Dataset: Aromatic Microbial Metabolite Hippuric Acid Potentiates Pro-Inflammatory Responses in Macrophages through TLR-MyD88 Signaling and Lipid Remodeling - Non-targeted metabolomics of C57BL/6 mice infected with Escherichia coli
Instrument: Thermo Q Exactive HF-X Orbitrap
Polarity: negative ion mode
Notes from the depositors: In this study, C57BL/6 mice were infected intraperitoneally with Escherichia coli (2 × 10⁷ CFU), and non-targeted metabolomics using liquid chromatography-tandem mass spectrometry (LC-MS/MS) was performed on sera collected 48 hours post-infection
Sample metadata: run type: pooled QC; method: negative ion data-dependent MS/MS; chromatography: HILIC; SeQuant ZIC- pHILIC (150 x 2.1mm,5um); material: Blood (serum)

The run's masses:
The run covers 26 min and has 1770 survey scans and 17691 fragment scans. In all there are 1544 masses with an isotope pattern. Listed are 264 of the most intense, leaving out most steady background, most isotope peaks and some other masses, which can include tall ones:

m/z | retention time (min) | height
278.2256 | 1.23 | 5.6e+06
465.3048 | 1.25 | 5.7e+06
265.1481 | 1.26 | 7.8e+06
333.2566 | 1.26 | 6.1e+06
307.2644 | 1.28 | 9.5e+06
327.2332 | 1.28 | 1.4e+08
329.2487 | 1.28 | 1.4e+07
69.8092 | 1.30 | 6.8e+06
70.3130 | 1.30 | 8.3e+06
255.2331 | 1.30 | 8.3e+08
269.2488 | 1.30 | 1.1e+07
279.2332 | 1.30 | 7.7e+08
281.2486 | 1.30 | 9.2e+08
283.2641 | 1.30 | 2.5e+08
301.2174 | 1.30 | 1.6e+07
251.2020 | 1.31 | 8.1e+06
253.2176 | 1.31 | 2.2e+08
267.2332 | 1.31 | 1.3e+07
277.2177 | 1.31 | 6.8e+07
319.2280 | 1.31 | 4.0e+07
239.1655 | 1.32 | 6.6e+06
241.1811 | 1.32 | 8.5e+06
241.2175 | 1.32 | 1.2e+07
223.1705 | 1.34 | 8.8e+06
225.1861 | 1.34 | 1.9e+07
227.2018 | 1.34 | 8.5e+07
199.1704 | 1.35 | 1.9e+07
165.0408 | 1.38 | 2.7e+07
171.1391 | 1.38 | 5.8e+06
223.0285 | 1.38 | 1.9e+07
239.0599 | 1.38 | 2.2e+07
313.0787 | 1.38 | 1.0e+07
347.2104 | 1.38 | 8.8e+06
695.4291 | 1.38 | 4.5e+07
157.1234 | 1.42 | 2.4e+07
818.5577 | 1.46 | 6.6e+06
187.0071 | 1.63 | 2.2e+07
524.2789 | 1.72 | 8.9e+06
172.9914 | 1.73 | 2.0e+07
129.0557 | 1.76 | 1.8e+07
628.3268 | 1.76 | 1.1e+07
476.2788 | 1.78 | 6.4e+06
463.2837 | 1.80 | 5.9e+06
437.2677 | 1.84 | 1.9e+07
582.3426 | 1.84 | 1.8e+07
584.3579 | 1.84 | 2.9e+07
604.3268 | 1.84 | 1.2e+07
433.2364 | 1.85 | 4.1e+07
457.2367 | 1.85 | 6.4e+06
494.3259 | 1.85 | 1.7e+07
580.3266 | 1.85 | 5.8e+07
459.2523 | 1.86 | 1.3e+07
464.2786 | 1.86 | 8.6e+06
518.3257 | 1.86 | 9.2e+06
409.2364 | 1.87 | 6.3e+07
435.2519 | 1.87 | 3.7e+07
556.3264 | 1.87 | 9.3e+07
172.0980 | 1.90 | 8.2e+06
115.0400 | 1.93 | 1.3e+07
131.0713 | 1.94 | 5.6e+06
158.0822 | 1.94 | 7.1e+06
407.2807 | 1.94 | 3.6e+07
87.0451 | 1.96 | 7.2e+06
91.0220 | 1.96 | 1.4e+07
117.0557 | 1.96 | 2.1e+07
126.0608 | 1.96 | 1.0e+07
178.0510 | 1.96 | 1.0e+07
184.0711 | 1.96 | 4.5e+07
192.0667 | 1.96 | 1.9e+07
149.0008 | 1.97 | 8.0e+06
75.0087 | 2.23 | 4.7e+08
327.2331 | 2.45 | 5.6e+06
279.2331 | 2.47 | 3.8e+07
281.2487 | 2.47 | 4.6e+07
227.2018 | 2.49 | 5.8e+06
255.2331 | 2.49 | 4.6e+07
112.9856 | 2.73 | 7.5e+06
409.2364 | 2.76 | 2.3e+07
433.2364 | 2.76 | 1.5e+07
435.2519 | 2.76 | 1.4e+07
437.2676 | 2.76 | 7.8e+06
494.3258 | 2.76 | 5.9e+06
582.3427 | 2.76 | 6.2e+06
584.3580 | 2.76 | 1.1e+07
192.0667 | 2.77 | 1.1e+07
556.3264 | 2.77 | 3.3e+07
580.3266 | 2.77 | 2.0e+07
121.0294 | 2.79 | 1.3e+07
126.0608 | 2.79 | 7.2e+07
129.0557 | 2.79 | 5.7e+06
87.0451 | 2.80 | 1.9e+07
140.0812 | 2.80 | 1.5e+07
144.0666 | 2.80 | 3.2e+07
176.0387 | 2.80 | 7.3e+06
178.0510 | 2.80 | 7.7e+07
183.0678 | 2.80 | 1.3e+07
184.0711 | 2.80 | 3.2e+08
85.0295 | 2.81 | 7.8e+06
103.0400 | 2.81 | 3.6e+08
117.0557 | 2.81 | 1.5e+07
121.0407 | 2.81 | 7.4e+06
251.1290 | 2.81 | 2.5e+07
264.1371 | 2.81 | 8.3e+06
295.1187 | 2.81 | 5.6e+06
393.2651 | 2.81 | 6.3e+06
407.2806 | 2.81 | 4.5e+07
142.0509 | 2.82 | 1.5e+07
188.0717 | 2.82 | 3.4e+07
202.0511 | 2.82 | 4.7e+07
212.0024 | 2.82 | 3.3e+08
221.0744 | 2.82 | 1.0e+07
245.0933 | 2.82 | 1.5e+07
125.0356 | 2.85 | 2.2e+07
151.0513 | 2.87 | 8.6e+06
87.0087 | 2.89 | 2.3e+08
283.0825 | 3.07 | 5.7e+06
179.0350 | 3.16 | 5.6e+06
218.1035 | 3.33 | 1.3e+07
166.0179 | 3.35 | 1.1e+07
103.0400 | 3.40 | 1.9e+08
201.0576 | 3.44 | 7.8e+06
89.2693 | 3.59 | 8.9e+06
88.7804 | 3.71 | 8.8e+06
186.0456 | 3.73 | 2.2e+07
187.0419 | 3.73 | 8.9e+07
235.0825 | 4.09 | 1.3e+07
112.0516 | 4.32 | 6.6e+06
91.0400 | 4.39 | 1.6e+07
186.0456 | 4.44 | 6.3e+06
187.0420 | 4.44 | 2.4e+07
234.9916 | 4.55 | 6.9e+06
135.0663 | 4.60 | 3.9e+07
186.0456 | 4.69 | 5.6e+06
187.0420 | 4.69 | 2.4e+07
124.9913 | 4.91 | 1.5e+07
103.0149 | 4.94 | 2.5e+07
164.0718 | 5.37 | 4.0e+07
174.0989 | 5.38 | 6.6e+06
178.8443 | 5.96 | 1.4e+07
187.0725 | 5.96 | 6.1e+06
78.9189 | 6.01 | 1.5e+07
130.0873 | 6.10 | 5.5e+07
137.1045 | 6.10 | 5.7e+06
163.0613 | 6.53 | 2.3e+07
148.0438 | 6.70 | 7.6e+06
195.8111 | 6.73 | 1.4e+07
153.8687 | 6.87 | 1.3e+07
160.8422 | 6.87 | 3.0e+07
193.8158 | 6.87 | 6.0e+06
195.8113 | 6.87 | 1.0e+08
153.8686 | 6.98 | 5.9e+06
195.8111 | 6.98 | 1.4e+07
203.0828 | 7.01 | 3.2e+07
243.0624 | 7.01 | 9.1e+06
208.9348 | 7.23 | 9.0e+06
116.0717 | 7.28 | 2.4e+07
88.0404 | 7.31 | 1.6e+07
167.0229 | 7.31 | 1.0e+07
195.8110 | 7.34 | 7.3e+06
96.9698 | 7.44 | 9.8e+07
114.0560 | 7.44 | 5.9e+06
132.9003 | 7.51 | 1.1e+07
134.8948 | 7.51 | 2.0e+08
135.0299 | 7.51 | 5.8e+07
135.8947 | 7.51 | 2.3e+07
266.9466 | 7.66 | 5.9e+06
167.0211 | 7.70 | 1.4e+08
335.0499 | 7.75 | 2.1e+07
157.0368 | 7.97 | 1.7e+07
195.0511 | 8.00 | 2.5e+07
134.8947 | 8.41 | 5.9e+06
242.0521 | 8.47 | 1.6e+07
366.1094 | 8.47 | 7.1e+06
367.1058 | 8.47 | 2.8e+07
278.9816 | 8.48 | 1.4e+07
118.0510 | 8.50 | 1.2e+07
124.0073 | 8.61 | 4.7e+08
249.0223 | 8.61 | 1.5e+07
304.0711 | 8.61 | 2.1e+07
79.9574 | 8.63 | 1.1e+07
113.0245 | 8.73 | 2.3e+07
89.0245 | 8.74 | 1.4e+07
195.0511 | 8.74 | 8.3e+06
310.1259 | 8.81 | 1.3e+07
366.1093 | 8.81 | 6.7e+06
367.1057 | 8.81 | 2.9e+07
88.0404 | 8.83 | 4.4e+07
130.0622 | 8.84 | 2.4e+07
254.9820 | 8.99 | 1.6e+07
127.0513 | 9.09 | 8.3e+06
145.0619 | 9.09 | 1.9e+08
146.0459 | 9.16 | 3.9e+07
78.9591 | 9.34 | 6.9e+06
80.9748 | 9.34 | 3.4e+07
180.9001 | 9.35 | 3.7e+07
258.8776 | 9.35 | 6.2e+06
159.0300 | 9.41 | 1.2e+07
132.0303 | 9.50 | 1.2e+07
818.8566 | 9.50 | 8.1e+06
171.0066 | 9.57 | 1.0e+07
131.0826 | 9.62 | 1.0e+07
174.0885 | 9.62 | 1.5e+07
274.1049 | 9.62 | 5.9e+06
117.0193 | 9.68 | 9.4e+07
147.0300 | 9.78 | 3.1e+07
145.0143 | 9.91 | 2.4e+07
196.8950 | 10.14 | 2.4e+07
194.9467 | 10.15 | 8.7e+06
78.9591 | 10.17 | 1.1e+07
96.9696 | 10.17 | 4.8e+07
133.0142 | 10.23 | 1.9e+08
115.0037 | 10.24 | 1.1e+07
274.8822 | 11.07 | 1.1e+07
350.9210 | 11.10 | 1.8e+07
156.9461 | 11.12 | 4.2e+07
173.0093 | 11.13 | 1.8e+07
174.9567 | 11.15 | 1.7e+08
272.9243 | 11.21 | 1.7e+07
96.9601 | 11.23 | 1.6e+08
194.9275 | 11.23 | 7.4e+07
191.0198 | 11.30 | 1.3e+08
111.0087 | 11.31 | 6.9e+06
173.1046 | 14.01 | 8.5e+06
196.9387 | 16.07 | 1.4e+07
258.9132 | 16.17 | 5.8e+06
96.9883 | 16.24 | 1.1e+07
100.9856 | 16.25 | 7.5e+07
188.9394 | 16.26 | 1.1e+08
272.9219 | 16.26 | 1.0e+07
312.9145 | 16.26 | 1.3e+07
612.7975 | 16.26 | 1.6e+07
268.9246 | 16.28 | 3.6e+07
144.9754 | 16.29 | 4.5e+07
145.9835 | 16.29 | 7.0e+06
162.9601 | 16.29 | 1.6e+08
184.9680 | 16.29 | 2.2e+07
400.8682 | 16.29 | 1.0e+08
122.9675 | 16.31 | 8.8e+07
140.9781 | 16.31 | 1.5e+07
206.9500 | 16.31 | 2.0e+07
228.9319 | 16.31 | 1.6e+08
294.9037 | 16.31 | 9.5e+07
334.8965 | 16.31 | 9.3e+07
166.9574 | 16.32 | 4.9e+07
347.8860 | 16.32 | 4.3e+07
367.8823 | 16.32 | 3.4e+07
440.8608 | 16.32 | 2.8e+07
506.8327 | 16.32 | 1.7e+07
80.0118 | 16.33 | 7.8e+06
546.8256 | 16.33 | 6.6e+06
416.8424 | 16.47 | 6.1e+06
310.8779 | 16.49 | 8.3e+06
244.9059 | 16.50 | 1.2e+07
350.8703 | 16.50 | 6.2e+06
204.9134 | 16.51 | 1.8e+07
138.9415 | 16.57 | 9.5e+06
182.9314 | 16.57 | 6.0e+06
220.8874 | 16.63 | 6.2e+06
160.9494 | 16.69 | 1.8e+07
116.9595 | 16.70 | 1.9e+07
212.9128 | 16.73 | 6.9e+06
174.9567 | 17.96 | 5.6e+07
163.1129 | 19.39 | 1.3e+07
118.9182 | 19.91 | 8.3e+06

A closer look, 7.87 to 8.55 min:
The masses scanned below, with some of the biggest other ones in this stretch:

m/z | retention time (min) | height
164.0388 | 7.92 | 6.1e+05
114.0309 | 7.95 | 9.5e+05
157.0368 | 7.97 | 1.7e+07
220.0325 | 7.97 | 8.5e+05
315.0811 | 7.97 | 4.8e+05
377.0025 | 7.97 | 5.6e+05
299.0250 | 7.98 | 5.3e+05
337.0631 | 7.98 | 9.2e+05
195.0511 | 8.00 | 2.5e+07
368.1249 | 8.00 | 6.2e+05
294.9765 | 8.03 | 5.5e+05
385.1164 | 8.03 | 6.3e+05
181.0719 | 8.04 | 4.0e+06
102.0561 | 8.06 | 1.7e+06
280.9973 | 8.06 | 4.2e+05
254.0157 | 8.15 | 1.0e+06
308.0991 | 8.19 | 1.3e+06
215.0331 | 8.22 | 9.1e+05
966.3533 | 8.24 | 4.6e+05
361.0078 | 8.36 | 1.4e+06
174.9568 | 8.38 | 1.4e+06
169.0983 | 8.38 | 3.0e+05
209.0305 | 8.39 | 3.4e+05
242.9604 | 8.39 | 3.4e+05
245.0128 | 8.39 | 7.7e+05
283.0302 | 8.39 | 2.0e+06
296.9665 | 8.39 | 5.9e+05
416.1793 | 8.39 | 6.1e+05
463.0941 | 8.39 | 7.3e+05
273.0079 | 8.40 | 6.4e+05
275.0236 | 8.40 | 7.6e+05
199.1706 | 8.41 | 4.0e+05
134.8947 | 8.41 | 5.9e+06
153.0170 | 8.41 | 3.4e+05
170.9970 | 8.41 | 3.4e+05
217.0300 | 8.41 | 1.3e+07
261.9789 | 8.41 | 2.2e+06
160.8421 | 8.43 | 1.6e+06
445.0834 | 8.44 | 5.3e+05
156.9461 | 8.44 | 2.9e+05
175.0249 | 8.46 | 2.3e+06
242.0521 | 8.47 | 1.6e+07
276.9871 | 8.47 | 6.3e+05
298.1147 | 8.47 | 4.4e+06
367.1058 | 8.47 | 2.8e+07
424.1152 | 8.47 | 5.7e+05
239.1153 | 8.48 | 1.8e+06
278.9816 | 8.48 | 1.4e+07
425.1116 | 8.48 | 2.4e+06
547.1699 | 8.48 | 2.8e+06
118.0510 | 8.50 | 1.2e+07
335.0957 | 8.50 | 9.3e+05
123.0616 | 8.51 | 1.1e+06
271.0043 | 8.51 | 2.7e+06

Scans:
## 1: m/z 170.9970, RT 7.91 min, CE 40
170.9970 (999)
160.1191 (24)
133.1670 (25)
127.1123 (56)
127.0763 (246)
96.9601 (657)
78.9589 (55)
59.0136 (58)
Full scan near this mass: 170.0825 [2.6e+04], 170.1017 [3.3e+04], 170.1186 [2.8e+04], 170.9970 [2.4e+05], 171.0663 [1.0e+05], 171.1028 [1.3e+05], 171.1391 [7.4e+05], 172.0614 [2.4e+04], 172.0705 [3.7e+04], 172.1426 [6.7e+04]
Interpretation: Composition C3H7O6S-; not identified further. (p = 0.91). Class: Organic sulfuric acids and derivatives.
Peak assignments:
- 59.0136 = C2H3O2-
- 96.9601 = HO4S- loss of C3H6O2
- 170.9970 = C3H7O6S- precursor

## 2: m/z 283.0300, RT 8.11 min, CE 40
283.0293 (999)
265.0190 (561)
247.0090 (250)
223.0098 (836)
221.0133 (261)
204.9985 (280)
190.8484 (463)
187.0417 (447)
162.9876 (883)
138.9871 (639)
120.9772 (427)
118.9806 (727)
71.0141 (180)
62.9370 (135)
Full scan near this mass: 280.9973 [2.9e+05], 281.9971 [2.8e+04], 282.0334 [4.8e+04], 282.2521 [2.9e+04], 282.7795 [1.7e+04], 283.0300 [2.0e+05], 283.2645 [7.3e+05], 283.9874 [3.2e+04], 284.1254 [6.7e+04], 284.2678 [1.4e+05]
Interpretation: Neutral losses: H2O to 265.0190, C2H4O2 to 223.0098, C6H10O5 to 120.9772. The spectrum may be mixed.

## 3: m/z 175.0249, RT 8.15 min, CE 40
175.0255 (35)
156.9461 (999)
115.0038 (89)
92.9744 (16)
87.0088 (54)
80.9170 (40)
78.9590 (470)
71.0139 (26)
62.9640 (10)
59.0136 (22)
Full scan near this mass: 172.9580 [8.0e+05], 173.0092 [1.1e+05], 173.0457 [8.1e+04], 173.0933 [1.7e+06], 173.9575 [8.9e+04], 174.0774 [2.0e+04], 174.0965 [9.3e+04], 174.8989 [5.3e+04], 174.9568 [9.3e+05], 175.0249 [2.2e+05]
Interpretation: Composition C6H7O6-; not identified further. Some main peaks are unassigned, so the spectrum may be mixed. The spectrum may be mixed.

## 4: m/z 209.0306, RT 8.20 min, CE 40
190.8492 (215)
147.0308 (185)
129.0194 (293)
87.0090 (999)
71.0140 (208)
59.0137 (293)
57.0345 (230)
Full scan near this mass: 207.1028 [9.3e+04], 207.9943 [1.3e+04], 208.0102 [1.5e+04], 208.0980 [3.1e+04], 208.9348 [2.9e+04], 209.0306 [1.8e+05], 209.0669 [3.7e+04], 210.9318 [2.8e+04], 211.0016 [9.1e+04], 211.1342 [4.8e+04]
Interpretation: [M-H]- of C6H10O8; a weak lead is Mucic acid, O=C(O)C(O)C(O)C(O)C(O)C(=O)O or something close to it. (p = 0.58).
Chance of each structure for C6H10O8 [M-H]-:
- Mucic acid, O=C(O)C(O)C(O)C(O)C(O)C(=O)O: 0.29
- 2-hydroxy-2-(1,2,3-trihydroxypropyl)propanedioic acid, O=C(O)C(O)(C(=O)O)C(O)C(O)CO: 0.05
- something else: 0.66
Peak assignments:
- 57.0345 = C3H5O-
- 59.0137 = C2H3O2-
- 71.0140 = C3H3O2-
- 87.0090 = C3H3O3-
- 129.0194 = C5H5O4- loss of CH4O4
- 147.0308 = C5H7O5- loss of CH2O3

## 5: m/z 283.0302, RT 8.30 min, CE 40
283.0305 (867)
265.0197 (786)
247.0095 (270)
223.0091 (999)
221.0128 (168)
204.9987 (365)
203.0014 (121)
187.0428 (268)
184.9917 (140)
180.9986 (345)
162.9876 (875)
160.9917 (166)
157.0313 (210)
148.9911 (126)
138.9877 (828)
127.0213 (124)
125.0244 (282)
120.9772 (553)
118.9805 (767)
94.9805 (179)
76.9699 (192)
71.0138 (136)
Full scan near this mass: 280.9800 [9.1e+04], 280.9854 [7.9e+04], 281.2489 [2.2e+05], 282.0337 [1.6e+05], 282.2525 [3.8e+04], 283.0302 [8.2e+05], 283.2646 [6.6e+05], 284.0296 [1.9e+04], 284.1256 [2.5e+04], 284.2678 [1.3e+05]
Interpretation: Neutral losses: H2O to 265.0197, 2 H2O to 247.0095, C2H4O2 to 223.0091, C6H10O5 to 120.9772.

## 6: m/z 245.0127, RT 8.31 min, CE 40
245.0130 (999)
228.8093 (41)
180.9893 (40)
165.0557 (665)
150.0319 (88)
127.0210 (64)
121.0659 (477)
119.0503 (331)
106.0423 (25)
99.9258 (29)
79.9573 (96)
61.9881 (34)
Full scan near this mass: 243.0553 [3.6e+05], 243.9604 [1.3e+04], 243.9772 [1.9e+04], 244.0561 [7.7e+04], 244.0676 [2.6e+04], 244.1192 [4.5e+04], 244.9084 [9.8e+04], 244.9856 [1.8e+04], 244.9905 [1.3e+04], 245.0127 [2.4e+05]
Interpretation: Tentative: 3-(3-Hydroxyphenyl)propionic acid sulfate (C9H10O6S, [M-H]-), O=C(O)CCc1cccc(OS(=O)(=O)O)c1, or a close isomer. Compound class: Phenylpropanoids and polyketides > Phenylpropanoic acids.
Peak assignments:
- 119.0503 = C8H7O-
- 121.0659 = C8H9O-
- 165.0557 = C9H9O3- loss of SO3
- 245.0130 = C9H9O6S- precursor

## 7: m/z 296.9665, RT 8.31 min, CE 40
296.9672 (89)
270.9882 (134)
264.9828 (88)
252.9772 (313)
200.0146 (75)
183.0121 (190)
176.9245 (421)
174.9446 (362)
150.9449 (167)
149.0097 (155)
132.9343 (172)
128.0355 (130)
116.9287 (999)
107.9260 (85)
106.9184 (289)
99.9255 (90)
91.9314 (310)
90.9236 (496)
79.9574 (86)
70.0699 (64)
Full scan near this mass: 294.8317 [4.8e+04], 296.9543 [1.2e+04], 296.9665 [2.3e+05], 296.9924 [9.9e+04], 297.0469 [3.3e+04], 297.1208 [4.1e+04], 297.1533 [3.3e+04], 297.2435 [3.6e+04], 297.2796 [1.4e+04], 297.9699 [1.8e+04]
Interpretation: Likely inorganic or metal-containing ion. (p = 0.80) The spectrum may be mixed.

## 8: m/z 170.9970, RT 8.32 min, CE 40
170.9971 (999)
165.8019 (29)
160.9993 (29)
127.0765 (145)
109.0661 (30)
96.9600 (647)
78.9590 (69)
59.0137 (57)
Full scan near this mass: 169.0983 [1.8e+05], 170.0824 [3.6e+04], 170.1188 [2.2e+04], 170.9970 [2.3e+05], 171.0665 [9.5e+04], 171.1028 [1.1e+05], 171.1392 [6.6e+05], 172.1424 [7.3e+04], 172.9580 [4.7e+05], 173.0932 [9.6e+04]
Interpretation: Composition C3H7O6S-; not identified further. (p = 0.91). Class: Organic sulfuric acids and derivatives.
Peak assignments:
- 59.0137 = C2H3O2-
- 96.9600 = HO4S- loss of C3H6O2
- 170.9971 = C3H7O6S- precursor

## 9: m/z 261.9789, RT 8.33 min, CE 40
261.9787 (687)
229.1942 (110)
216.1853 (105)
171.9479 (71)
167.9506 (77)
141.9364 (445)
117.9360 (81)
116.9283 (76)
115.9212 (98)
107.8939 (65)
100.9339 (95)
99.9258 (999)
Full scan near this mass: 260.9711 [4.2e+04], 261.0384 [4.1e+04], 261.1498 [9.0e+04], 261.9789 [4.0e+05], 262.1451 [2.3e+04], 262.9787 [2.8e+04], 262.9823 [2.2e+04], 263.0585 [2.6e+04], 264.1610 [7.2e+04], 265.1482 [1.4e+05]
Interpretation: Likely inorganic or metal-containing ion. (p = 0.80)

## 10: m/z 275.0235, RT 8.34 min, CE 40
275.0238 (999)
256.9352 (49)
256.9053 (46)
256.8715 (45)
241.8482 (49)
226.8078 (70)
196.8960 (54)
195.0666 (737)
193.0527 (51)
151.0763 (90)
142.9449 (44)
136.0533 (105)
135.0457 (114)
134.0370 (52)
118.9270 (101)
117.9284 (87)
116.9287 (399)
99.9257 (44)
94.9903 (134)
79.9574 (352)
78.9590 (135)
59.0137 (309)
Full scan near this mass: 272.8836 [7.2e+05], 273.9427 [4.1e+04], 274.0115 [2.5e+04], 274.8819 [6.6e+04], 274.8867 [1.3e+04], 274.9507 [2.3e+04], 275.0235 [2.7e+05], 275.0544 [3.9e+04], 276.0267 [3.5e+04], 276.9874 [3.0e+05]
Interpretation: Likely Dihydro-ferulic acid sulfate, COc1cc(CCC(=O)O)ccc1OS(=O)(=O)O or a close isomer (C10H12O7S, [M-H]-). (p = 0.80). Class: Phenylpropanoic acids.
Chance of each structure for C10H12O7S [M-H]-:
- Dihydro-ferulic acid sulfate, COc1cc(CCC(=O)O)ccc1OS(=O)(=O)O: 0.11
- COc1ccc(CCC(=O)O)cc1OS(=O)(=O)O: 0.06
- something else: 0.83
Peak assignments:
- 59.0137 = C2H3O2-
- 135.0457 = C8H7O2-
- 136.0533 = C8H8O2-•
- 151.0763 = C9H11O2-
- 195.0666 = C10H11O4- loss of SO3
- 275.0238 = C10H11O7S- precursor

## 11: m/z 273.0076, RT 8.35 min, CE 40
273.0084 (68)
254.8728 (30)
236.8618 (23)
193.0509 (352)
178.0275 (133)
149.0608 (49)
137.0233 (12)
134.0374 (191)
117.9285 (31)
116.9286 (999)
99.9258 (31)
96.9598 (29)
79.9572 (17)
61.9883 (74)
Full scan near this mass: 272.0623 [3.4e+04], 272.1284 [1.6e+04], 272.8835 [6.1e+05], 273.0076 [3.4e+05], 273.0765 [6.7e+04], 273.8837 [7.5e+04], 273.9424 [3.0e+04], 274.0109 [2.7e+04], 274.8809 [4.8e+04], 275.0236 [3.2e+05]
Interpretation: Likely formula C10H10O7S ([M-H]-, ion C10H9O7S-). The spectrum may be mixed.

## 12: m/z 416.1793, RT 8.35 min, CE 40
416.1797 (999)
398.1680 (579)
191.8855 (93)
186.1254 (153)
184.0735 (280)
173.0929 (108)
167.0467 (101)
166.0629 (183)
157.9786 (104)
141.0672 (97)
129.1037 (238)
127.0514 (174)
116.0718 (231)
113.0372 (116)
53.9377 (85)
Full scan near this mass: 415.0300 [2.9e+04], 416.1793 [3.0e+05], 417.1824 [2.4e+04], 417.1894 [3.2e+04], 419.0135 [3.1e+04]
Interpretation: Likely formula C16H27N5O8 ([M-H]-, ion C16H26N5O8-). (p = 0.94). Class: Polypeptides.
Chance of each structure for C16H27N5O8 [M-H]-:
- CC(C)C(NC(=O)CNC(=O)CNC(=O)CNC(=O)C(N)CCC(=O)O)C(=O)O (in silico): 0.14
- something else: 0.86
Peak assignments:
- 116.0718 = C5H10NO2-
- 127.0514 = C5H7N2O2-
- 129.1037 = C6H13N2O-
- 141.0672 = C6H9N2O2-
- 166.0629 = C7H8N3O2-
- 167.0467 = C7H7N2O3-
- 173.0929 = C7H13N2O3-
- 184.0735 = C7H10N3O3-
- 186.1254 = C8H16N3O2-
- 398.1680 = C16H24N5O7- loss of H2O
- 416.1797 = C16H26N5O8- precursor

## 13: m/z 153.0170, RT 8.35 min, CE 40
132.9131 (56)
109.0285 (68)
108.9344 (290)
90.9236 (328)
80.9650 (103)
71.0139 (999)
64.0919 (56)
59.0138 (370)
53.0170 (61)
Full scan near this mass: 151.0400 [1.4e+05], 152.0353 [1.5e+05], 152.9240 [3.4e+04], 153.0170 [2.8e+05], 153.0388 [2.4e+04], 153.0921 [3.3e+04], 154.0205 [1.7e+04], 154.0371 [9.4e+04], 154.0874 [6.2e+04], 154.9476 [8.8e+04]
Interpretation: Likely formula C5H8O4 ([M+Na-2H]-, ion C5H6NaO4-). Another ion of the same compound would help confirm this. (p = 0.84).
Peak assignments:
- 59.0138 = C2H3O2- loss of C3H3NaO2
- 71.0139 = C3H3O2- loss of C2H3NaO2

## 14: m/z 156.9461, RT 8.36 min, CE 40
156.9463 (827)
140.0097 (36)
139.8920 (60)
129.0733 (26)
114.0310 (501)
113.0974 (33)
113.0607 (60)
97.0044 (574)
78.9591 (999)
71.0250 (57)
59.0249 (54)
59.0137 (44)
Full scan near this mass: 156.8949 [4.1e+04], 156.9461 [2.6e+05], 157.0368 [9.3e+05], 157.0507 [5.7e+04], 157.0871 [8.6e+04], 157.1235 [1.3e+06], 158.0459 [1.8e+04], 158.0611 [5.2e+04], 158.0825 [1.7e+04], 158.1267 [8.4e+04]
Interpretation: Composition CH3O5P2-; not identified further. Another ion of the same compound would help confirm this. The spectrum may be mixed.

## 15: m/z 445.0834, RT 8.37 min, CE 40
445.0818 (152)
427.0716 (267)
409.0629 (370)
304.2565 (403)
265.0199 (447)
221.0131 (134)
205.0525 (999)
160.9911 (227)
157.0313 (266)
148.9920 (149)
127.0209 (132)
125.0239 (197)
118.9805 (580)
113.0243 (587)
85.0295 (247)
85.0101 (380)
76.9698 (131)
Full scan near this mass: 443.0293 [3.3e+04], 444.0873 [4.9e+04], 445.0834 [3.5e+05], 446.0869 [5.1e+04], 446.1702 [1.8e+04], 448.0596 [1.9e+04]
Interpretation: Neutral losses: H2O to 427.0716, 2 H2O to 409.0629, C6H12O6 to 265.0199.

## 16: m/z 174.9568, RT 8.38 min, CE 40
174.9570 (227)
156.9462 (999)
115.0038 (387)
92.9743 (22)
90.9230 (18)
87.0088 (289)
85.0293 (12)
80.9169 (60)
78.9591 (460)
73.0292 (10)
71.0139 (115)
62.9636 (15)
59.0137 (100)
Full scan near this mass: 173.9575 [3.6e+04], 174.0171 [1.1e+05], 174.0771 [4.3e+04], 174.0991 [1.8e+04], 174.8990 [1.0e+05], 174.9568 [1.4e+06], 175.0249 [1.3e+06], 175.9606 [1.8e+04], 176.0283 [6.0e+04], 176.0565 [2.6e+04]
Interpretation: Likely formula CH6O6P2 ([M-H]-, ion CH5O6P2-). (p = 0.96). Class: Organic phosphonic acids and derivatives.
Chance of each structure for CH6O6P2 [M-H]-:
- Medronic acid, O=P(O)(O)CP(=O)(O)O: 0.54
- [hydroxy(hydroxymethyl)phosphoryl]phosphonic acid, O=P(O)(O)P(=O)(O)CO: 0.04
- something else: 0.42
Peak assignments:
- 78.9591 = O3P- loss of CH5O3P
- 156.9462 = CH3O5P2- loss of H2O
- 174.9570 = CH5O6P2- precursor

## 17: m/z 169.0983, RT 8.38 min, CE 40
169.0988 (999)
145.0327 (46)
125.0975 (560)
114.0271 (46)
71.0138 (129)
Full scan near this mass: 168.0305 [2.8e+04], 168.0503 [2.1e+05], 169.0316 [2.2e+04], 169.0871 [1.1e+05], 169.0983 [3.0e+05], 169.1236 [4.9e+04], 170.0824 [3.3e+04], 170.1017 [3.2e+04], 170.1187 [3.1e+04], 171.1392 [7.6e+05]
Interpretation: Composition C8H13N2O2-; not identified further.

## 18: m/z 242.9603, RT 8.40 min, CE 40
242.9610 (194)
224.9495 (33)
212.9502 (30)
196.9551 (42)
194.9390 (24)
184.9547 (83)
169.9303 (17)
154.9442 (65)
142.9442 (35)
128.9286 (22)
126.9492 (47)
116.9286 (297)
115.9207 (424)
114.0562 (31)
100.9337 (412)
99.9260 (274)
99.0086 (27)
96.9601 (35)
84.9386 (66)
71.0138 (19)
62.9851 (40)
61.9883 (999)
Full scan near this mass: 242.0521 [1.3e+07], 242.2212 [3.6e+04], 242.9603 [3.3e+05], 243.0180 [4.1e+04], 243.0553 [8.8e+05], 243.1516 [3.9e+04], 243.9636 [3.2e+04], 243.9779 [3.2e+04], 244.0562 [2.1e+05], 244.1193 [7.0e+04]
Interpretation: Likely inorganic or metal-containing ion. (p = 0.80) The spectrum may be mixed.

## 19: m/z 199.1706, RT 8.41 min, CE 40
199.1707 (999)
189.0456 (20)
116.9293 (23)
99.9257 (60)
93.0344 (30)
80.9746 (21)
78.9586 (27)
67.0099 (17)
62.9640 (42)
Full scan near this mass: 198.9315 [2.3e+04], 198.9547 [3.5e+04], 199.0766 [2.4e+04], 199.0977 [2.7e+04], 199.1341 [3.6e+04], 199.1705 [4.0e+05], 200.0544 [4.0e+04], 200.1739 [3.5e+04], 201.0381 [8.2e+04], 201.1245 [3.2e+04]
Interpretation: Ion formula probably C12H23O2-.

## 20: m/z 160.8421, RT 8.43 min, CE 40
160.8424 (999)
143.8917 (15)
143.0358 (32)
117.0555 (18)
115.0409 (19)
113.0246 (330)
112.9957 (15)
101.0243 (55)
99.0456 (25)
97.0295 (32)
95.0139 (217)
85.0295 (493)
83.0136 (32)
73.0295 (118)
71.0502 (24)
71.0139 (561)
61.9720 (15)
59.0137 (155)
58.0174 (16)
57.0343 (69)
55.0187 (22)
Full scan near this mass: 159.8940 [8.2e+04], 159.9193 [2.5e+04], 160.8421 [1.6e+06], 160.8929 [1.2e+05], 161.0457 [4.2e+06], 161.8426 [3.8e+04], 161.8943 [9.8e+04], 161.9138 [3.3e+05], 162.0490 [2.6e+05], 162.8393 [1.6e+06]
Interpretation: Not annotated. The spectrum may be mixed.

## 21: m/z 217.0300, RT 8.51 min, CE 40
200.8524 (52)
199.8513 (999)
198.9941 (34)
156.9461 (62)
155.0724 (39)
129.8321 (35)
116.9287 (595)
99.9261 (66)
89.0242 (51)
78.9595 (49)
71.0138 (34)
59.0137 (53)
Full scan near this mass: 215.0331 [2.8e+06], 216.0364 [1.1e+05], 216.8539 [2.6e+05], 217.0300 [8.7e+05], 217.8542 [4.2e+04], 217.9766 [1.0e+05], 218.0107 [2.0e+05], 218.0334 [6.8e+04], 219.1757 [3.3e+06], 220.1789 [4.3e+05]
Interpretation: Likely inorganic or metal-containing ion. (p = 0.80)

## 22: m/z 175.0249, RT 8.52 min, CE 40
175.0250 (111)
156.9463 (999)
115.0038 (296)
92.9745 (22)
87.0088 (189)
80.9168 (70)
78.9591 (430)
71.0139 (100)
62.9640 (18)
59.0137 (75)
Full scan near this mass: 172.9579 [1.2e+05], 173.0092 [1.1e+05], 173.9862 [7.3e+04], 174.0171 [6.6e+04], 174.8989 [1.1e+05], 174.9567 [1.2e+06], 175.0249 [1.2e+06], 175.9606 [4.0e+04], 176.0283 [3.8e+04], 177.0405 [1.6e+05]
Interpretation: Composition C6H7O6-; not identified further. Some main peaks are unassigned, so the spectrum may be mixed. The spectrum may be mixed.

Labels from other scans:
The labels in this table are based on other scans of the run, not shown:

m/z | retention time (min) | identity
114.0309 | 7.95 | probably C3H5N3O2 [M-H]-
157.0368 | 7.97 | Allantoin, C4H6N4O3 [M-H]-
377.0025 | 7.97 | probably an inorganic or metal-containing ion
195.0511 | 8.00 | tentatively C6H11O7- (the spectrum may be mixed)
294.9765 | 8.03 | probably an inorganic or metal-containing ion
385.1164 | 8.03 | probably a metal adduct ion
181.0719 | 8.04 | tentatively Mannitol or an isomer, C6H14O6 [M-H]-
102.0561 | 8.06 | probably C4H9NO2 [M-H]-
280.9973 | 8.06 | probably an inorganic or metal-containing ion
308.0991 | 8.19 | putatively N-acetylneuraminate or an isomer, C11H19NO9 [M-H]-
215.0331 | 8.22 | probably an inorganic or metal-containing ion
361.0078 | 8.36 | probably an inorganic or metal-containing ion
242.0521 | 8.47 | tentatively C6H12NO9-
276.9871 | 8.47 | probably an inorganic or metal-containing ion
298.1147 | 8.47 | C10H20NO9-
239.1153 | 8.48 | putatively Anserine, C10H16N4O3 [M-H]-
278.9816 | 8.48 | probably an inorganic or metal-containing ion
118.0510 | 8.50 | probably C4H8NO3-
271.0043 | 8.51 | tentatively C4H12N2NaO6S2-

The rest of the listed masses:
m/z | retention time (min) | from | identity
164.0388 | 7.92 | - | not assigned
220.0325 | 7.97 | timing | probably [M+NO3]- of the molecule that gives 157.0368 (Allantoin)
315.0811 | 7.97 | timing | probably [2M-H]- of the molecule that gives 157.0368 (Allantoin)
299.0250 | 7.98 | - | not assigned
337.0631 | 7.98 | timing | probably [2M+Na-2H]- of the molecule that gives 157.0368 (Allantoin)
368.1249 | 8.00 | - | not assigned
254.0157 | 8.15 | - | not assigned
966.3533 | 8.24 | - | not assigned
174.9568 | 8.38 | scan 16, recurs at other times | probably CH6O6P2 [M-H]- (perhaps background, or a peak's tail)
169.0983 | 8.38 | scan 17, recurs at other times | probably C8H13N2O2- (perhaps background, or a peak's tail)
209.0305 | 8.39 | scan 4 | tentatively Mucic acid or an isomer, C6H10O8 [M-H]-
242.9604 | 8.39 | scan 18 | probably an inorganic or metal-containing ion
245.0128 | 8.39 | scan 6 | tentatively 3-(3-Hydroxyphenyl)propionic acid sulfate or an isomer, C9H10O6S [M-H]-
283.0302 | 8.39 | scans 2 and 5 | not assigned
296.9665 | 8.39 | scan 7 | probably an inorganic or metal-containing ion
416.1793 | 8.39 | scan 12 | probably C16H27N5O8 [M-H]-
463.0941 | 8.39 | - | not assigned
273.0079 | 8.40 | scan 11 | probably C10H10O7S [M-H]- (the spectrum may be mixed)
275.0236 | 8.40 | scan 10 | likely Dihydro-ferulic acid sulfate or an isomer, C10H12O7S [M-H]-
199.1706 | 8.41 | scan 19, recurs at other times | tentatively C12H23O2- (perhaps background, or a peak's tail)
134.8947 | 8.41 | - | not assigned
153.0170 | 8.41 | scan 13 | probably C5H8O4 [M+Na-2H]-
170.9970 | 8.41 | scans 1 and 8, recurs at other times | C3H7O6S- (perhaps background, or a peak's tail)
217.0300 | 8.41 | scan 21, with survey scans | probably an isotope peak of 215.0331
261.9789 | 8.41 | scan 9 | probably an inorganic or metal-containing ion
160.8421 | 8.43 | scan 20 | not assigned
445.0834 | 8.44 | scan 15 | not assigned
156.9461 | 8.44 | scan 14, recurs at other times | probably CH3O5P2- (the spectrum may be mixed) (perhaps background, or a peak's tail)
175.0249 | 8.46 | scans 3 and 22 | probably C6H7O6- (the spectrum may be mixed)
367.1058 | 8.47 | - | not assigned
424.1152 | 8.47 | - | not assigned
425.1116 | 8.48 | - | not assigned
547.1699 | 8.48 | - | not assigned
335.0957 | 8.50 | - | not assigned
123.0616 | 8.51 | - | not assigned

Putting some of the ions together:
- At 7.97 min, 4 masses probably come from one molecule, Allantoin (C4H6N4O3): 157.0368 [M-H]-, 220.0325 [M+NO3]-, 315.0811 [2M-H]- and 337.0631 [2M+Na-2H]-.